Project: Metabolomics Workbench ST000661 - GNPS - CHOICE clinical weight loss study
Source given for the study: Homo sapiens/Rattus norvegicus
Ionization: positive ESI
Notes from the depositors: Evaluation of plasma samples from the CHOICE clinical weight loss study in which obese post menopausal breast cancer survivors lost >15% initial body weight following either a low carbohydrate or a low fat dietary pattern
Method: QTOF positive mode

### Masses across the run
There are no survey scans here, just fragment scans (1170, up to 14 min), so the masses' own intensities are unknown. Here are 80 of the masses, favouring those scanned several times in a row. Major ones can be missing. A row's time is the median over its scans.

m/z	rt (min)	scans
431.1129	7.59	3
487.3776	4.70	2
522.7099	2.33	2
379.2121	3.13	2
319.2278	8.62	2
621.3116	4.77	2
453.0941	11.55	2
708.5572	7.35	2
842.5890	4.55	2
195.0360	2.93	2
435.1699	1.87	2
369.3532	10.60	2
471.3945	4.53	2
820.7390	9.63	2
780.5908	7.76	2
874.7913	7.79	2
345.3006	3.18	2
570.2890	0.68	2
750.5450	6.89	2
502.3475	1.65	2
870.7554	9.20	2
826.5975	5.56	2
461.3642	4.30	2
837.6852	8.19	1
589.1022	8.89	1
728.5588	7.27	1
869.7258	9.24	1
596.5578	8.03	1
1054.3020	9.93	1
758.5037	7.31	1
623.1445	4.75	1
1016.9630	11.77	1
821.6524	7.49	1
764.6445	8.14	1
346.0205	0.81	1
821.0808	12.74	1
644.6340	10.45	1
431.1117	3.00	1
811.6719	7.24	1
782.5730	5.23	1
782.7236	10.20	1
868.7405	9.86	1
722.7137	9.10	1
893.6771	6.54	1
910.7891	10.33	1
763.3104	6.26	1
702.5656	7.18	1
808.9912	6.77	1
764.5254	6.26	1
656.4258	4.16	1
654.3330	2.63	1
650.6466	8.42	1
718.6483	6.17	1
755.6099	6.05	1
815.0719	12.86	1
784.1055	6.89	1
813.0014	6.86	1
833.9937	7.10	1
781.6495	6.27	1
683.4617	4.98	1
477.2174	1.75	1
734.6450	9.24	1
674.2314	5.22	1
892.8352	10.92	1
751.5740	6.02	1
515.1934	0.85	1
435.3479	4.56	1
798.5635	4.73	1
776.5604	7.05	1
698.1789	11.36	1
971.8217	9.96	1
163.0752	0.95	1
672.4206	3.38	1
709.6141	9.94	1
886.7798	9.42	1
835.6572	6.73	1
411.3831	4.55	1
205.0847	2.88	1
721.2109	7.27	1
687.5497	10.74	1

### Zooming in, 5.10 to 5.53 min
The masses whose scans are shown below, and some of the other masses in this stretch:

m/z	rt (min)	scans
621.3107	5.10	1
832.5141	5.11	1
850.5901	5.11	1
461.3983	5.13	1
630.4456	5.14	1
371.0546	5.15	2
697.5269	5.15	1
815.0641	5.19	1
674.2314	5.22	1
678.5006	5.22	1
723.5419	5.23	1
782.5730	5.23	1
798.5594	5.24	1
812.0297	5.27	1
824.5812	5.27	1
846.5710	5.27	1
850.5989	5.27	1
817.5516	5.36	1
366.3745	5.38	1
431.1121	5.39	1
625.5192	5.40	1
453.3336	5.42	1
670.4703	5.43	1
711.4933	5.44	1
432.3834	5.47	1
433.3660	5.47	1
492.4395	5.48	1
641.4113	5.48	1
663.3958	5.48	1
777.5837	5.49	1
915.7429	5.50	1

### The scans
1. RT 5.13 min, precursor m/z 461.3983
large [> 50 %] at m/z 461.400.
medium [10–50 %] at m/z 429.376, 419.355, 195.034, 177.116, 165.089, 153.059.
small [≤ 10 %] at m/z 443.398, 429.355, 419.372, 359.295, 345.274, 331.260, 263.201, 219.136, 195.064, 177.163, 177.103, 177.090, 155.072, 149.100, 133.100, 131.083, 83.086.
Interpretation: Best ion formula, uncertain: C30H53O3+. This scan alone may not settle the call.

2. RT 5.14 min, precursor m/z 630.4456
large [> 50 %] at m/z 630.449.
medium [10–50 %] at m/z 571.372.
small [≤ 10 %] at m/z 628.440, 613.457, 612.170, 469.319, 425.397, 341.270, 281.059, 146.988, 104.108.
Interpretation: Tentatively the lipid LPC 24:0 (C32H66NO7P, [M+Na]+). This ion alone may not settle the call. Confidence 0.70.
Peak formulas, by exact mass:
  104.108 C5H14NO+
  425.397 C27H53O3+
  571.372 C29H57NaO7P+
  630.449 C32H66NNaO7P+ precursor

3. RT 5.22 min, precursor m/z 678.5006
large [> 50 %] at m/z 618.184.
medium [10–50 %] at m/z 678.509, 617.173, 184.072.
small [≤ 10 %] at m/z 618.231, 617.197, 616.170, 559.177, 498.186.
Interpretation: Best ion formula, uncertain: C36H71NO8P+. What was isolated is the M+2 isotope of that ion.

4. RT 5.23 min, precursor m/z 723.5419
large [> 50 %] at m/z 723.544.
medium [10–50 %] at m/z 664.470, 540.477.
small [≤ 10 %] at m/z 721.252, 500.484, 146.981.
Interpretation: Tentatively the lipid SM 34:2;O2 (C39H77N2O6P, [M+Na]+). Confidence 0.55.
Peak formulas, by exact mass:
  664.470 C36H68NNaO6P+
  723.544 C39H77N2NaO6P+ precursor

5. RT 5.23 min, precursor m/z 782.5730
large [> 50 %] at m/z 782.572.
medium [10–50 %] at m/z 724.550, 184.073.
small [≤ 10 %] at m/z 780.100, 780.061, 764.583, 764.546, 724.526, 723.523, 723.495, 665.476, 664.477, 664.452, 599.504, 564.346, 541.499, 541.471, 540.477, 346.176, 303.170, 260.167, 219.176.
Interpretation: Probably PC 36:4, C44H80NO8P, as [M+H]+. Confidence 0.80.
Peak formulas, by exact mass:
  184.073 C5H15NO4P+
  219.176 C15H23O+
  260.167 C16H22NO2+
  303.170 C15H28O4P+
  540.477 C36H62NO2+
  599.504 C39H67O4+
  665.476 C42H66O4P+
  723.495 C41H72O8P+
  724.526 C41H75NO7P+
  782.572 C44H81NO8P+ precursor

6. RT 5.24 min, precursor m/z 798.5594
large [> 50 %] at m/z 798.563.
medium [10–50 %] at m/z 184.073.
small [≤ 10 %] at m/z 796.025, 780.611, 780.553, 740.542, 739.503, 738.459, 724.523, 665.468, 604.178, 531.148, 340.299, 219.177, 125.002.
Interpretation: Best ion formula, uncertain: C44H81NO9P+. This scan alone may not settle the call. Confidence 0.74.
Peak formulas, by exact mass:
  184.073 C5H15NO4P+
  219.177 C15H23O+
  340.299 C24H38N+
  780.553 C44H79NO8P+
  798.563 C44H81NO9P+ precursor

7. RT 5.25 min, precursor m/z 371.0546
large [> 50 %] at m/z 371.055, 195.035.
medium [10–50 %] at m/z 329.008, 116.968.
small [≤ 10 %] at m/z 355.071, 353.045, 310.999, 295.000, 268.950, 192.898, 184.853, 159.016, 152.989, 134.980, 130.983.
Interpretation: Likely metal adduct ion. Confidence 0.78.

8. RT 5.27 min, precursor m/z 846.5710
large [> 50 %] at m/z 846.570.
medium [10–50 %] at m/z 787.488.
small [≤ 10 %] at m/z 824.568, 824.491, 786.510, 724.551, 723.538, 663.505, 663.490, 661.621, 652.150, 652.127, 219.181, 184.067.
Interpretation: Tentatively the lipid PC 38:5;O (C46H82NO9P, [M+Na]+). This scan alone may not settle the call. Confidence 0.61.
Peak formulas, by exact mass:
  786.510 C43H74NNaO8P+
  787.488 C43H73NaO9P+
  846.570 C46H82NNaO9P+ precursor

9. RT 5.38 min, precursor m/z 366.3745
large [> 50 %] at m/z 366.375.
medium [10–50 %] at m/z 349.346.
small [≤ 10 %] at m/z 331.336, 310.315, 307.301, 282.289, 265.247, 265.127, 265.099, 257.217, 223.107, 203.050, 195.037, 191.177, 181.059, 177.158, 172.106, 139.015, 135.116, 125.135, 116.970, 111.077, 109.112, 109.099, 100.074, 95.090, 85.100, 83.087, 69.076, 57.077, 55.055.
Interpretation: Best ion formula, uncertain: C24H48NO+.

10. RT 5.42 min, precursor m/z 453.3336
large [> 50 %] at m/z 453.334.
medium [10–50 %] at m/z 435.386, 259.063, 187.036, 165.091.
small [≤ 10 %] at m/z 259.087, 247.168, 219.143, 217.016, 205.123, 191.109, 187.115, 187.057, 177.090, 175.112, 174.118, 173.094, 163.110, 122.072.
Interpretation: Ion formula C28H46NaO3+; adduct and structure open. This ion alone may not settle the call.

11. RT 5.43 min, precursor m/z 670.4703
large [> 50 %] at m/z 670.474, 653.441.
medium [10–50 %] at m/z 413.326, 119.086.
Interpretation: Likely formula C40H60O7 ([M+NH4]+, ion C40H64NO7+). Confidence 0.78.
Peak formulas, by exact mass:
  119.086 C9H11+
  413.326 C24H45O5+
  653.441 C40H61O7+
  670.474 C40H64NO7+ precursor

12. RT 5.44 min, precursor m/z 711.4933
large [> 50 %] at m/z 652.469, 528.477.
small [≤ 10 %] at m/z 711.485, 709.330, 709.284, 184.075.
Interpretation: Best ion formula, uncertain: C42H67N2O7+. This ion alone may not settle the call. Confidence 0.67.
Peak formulas, by exact mass:
  184.075 C12H10NO+
  528.477 C35H62NO2+

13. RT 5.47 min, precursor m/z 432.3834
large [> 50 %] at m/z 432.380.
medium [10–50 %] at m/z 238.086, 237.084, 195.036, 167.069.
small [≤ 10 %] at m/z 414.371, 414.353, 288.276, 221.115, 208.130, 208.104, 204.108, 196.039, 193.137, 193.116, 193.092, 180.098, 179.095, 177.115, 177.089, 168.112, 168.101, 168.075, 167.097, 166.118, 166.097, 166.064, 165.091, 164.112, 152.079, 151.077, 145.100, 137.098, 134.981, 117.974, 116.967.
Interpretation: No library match. No formula scored well. Precursor loses H2O to 414.371. Low-mass fragments fit 137.098 C9H13O+.

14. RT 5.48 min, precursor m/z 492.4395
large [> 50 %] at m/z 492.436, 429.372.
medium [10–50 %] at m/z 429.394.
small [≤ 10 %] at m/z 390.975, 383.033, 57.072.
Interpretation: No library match. Ranked ion formulas (unconfirmed): C31H58NO3+ 0.20.

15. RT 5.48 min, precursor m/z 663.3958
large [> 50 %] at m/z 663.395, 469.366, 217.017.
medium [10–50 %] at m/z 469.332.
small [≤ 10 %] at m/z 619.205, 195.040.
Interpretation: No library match. Ranked ion formulas (unconfirmed): C37H61O6P2+ 0.25.

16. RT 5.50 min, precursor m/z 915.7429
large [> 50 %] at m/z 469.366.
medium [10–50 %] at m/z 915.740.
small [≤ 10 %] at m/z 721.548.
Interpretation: Best ion formula, uncertain: C58H100NaO6+. This ion alone may not settle the call. Confidence 0.70.

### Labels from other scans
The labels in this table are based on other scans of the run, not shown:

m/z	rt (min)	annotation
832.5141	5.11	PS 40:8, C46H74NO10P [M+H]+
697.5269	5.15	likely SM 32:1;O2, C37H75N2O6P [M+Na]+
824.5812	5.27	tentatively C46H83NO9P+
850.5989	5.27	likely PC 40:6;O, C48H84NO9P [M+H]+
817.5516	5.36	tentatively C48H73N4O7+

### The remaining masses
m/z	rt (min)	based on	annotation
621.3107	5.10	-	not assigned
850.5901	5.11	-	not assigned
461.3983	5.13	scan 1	tentatively C30H53O3+
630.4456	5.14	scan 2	tentatively LPC 24:0, C32H66NO7P [M+Na]+
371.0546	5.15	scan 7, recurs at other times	probably a metal adduct ion (perhaps background, or a peak's tail)
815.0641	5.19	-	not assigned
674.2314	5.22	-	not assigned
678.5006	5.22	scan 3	perhaps an isotope peak of C36H71NO8P+
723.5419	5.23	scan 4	tentatively SM 34:2;O2, C39H77N2O6P [M+Na]+
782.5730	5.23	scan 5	likely PC 36:4, C44H80NO8P [M+H]+
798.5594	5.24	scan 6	tentatively C44H81NO9P+
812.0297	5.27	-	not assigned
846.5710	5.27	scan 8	tentatively PC 38:5;O, C46H82NO9P [M+Na]+
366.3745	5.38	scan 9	tentatively C24H48NO+
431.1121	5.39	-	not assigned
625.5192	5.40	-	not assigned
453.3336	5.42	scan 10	probably C28H46NaO3+
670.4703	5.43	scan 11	probably C40H60O7 [M+NH4]+
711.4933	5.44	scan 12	tentatively C42H67N2O7+
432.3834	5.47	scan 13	not assigned
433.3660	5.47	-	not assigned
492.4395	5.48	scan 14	not assigned
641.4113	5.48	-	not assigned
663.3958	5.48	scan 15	not assigned
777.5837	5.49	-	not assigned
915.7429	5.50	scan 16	tentatively C58H100NaO6+